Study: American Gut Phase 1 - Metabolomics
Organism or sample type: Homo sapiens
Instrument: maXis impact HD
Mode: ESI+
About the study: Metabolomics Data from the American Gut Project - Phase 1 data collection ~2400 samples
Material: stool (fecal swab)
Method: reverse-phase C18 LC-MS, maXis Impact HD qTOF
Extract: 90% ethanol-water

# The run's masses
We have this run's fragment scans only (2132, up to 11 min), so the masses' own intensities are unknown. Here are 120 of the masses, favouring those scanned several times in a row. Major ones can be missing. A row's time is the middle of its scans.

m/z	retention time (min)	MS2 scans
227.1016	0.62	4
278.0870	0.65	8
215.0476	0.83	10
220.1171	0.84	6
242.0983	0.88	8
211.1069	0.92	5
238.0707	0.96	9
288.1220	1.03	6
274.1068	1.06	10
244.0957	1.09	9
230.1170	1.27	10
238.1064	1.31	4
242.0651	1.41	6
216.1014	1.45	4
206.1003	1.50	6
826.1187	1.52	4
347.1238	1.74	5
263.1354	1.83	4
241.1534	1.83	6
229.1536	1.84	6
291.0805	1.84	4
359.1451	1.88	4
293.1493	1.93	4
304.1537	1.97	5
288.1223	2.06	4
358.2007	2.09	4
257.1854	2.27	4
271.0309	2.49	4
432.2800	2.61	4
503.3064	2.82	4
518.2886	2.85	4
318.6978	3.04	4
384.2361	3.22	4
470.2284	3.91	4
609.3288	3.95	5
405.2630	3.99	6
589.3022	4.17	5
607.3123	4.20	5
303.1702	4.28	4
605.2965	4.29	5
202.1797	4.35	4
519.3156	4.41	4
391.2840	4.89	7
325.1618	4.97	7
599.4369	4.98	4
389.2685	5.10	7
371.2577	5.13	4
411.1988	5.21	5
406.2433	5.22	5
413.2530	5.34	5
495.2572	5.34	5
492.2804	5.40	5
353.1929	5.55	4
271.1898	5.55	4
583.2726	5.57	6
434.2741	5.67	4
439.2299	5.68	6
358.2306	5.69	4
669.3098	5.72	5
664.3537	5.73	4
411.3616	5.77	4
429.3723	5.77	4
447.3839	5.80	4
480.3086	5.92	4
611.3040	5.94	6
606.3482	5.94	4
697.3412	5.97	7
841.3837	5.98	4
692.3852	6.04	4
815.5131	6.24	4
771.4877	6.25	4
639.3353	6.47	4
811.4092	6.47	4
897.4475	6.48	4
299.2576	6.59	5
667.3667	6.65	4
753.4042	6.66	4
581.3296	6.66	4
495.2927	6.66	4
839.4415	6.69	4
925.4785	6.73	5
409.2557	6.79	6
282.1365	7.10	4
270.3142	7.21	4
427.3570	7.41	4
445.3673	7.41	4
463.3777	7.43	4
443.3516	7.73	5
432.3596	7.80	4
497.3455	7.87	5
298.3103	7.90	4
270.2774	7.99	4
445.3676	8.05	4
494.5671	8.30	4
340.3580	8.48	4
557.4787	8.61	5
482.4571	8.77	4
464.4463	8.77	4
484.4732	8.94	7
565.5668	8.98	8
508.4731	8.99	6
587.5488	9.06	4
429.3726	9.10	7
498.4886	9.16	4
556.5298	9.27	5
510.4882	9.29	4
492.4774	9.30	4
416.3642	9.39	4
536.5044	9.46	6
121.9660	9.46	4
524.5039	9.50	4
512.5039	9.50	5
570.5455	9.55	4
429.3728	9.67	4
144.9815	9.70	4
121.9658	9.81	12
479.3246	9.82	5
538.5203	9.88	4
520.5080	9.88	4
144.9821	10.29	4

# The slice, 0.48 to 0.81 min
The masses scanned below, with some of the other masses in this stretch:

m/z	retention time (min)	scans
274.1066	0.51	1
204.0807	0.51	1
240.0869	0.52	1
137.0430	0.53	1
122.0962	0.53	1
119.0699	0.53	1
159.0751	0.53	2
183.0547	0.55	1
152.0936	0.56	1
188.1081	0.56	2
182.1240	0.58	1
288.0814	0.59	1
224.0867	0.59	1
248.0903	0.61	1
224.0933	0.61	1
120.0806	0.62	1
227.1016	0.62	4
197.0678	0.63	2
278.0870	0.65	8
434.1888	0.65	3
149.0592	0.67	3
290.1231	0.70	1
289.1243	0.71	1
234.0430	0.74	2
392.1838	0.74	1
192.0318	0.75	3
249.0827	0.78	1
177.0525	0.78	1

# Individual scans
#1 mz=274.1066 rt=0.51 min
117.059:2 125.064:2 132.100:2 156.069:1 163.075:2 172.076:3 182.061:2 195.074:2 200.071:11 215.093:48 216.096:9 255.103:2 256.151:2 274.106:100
Tentative formulas, best first: C15H16NO4+, score 0.65. If right, neutral C15H15NO4, [M+H]+. Assuming C15H16NO4+: peaks explained: 200.071 C12H10NO2+, 182.061 C12H8NO+, 163.075 C10H11O2+.

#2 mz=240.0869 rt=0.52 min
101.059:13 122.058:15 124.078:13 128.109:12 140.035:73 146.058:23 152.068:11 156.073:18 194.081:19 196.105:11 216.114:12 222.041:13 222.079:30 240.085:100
Ion formula C11H14NO5+; adduct and structure open. A better scan would help confirm this.

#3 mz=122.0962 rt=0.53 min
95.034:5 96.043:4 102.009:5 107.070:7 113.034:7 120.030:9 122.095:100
Best ion formula, uncertain: C8H12N+.

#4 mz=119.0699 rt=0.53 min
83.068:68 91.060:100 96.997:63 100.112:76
Best ion formula, uncertain: C5H11O3+.

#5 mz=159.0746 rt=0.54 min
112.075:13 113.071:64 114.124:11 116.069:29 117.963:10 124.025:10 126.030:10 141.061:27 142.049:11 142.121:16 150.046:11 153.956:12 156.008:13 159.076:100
Precursor loses NH3 to 142.049, HNCO to 116.069. Fragments with one fitting formula: 142.049 C6H8NO3+, 113.071 C5H9N2O+, 112.075 C6H10NO+.

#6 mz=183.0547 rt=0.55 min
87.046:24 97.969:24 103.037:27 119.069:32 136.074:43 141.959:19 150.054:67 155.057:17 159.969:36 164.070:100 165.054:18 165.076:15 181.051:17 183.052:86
Fragments with one fitting formula: 119.069 C5H11O3+.

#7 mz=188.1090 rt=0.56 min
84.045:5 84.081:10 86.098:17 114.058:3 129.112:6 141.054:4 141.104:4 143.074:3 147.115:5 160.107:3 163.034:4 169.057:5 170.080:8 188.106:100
Fragments with one fitting formula: 84.081 C5H10N+. Commonly read as 84.081 (lysine or pipecolate immonium), though other structures fit.

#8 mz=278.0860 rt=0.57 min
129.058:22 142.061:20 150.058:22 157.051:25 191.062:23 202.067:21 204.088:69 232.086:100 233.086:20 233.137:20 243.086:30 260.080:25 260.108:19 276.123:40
Not annotated.

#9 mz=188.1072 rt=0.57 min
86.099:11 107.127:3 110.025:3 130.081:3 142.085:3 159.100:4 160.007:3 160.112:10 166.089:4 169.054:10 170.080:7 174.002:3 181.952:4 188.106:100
Precursor loses CO to 160.112. Fragments with one fitting formula: 160.112 C11H14N+.

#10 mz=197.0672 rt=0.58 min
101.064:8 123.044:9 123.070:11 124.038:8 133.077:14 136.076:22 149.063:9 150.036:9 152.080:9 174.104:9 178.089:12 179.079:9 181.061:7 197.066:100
Precursor loses CH4S to 149.063. Fragments with one fitting formula: 123.044 C7H7O2+.

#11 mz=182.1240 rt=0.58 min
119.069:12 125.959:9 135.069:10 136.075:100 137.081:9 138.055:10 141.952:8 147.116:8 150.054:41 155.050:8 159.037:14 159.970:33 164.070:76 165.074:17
No confident match or formula.

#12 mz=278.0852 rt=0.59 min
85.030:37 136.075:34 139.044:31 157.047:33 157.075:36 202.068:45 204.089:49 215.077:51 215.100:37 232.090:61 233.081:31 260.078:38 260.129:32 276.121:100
Not annotated.

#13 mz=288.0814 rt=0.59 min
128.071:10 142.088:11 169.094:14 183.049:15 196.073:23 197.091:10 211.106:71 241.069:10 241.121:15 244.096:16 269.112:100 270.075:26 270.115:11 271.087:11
No annotation.

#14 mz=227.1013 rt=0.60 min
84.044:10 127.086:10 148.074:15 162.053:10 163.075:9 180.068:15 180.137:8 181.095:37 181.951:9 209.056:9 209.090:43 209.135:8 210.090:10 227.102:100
Best ion formula, uncertain: C10H15N2O4+. A better scan would help confirm this.

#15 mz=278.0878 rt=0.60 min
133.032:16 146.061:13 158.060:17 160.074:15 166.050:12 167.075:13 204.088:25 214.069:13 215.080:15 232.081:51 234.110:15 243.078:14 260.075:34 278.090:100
Precursor loses CH2O2 to 232.081, C2H2O3 to 204.088.

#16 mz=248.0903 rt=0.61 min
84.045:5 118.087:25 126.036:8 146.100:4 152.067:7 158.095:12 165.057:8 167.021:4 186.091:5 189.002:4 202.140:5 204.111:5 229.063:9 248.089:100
Fragments with one fitting formula: 118.087 C5H12NO2+, 84.045 C4H6NO+. Commonly read as 84.045 (glutamate or glutamine fragment), though other structures fit.

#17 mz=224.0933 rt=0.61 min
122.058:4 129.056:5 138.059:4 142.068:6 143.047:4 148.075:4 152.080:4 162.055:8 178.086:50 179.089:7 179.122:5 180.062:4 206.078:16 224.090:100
Unassigned.

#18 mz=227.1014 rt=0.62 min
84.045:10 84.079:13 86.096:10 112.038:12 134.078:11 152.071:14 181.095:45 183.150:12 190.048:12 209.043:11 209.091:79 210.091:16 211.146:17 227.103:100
Best ion formula, uncertain: C10H15N2O4+. A better scan would help confirm this.

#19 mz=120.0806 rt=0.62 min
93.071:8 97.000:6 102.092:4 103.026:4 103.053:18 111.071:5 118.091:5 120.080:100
Best ion formula, uncertain: C8H10N+.

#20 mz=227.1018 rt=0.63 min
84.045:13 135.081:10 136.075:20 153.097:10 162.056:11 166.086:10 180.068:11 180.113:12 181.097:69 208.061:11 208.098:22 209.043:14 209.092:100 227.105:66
Precursor loses H2O to 209.092, CH2O2 to 181.097. Tentative formulas, best first: C10H15N2O4+, score 0.93. If right, neutral C10H14N2O4, [M+H]+. Assuming C10H15N2O4+: fragment formulas: 209.092 C10H13N2O3+, 181.097 C9H13N2O2+, 166.086 C9H12NO2+, 162.056 C9H8NO2+, 136.075 C8H10NO+, 135.081 C9H11O+, 84.045 C4H6NO+.

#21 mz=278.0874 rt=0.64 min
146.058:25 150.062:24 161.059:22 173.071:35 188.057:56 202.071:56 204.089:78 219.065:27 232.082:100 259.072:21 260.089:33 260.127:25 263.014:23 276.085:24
Precursor loses CH2O2 to 232.082.

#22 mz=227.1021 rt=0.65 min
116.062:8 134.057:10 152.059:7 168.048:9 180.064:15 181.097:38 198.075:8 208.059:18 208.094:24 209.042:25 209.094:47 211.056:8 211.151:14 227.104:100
Precursor loses CH2O2 to 181.097.

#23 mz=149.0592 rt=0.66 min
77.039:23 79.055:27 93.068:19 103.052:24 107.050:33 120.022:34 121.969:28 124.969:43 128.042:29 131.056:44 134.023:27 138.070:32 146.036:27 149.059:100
Best ion formula, uncertain: C9H9O2+.

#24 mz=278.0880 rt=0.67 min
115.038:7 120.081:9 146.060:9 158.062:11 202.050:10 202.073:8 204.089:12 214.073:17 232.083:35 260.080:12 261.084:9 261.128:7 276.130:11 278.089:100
Likely formula C11H11N5O4 ([M+H]+, ion C11H12N5O4+). Confidence 0.81.
Peak formulas, by exact mass: 115.038: C5H7O3+; 120.081: C8H10N+; 146.060: C9H8NO+; 204.089: C9H10N5O+; 214.073: C10H8N5O+; 232.083: C10H10N5O2+; 261.084: C11H11N5O3+•; 278.089: precursor

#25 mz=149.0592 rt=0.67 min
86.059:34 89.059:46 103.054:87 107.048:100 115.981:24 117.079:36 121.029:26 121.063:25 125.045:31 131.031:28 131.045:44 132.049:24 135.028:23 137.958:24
Precursor loses C2H2O to 107.048, CH2O2 to 103.054. Fragments with one fitting formula: 103.054 C8H7+.

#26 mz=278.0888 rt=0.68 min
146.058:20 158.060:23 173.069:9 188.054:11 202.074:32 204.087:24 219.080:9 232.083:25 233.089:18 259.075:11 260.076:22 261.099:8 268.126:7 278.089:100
Best ion formula, uncertain: C11H12N5O4+. A better scan would help confirm this.

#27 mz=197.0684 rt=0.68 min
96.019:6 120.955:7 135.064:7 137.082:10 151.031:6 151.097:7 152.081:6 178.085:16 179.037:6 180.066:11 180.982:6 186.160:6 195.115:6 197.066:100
Fragments with one fitting formula: 137.082 C6H9N4+.

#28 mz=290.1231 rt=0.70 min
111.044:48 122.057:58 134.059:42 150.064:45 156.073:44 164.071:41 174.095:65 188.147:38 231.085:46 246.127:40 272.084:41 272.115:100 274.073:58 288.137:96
Fragments with one fitting formula: 111.044 C6H7O2+.

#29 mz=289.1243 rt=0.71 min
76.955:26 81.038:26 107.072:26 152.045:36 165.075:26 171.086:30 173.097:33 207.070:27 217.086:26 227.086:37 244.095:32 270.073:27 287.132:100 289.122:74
Fragments with one fitting formula: 152.045 C6H6N3O2+.

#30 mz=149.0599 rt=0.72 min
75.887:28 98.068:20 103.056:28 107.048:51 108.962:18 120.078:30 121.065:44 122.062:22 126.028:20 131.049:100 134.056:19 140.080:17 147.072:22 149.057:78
Precursor loses H2O to 131.049, CO to 121.065, C2H2O to 107.048. Tentative formulas, best first: C9H9O2+, score 0.91. Assuming C9H9O2+: fragment formulas: 131.049 C9H7O+, 121.065 C8H9O+, 107.048 C7H7O+. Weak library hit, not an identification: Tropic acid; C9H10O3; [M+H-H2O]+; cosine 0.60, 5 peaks.

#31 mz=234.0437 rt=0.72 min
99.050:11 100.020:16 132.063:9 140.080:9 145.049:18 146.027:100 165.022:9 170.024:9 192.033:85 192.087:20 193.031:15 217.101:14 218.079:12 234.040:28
Precursor loses C2H2O to 192.033.

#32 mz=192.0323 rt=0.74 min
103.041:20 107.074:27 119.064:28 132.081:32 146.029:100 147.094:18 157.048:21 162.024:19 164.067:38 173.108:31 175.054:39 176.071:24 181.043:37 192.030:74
Best ion formula, uncertain: C6H10NO4S+. This spectrum alone may not be enough to confirm it.

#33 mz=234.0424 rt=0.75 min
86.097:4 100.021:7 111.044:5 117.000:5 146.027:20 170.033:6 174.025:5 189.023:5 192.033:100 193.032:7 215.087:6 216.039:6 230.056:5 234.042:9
Best ion formula, uncertain: C8H12NO5S+. This spectrum alone may not be enough to confirm it. Confidence 0.73.
Candidates for C8H11NO5S [M+H]+, with the chance of each: 3-acetyl-2-methyl-1,3-thiazolidine-2,4-dicarboxylic acid, CC(=O)N1C(C(=O)O)CSC1(C)C(=O)O, p=31%; COC(=O)C1CSC(C(=O)O)N1C(C)=O, p=3%; something else, p=66%
Peak formulas, by exact mass: 86.097: C5H12N+; 100.021: C4H6NS+; 111.044: C6H7O2+; 117.000: C4H5O2S+; 146.027: C5H8NO2S+; 192.033: C6H10NO4S+; 234.042: precursor

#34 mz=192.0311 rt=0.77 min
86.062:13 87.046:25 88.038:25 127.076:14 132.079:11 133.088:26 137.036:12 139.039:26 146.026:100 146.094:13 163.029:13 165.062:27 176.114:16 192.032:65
Precursor loses CH2O2 to 146.026.

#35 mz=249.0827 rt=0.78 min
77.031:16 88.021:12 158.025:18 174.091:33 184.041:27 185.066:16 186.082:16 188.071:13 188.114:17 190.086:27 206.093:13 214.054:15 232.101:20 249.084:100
Precursor loses CH2O2 + H2O to 185.066.

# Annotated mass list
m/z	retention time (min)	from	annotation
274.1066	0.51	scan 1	unassigned
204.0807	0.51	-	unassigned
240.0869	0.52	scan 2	probably C11H14NO5+
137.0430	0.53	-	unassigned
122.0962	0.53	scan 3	tentatively C8H12N+
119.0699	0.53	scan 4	tentatively C5H11O3+
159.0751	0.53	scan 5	unassigned
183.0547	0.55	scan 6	unassigned
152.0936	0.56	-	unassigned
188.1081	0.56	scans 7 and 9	unassigned
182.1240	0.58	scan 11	unassigned
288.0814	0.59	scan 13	unassigned
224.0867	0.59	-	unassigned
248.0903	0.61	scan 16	unassigned
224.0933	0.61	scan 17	unassigned
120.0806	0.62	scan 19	tentatively C8H10N+
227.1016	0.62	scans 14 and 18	tentatively C10H15N2O4+
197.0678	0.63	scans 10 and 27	unassigned
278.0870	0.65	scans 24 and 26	probably C11H11N5O4 [M+H]+
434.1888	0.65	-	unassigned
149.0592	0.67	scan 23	tentatively C9H9O2+
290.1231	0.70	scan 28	unassigned
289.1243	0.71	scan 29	unassigned
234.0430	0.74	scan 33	tentatively C8H12NO5S+
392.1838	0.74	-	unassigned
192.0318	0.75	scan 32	tentatively C6H10NO4S+
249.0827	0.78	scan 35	unassigned
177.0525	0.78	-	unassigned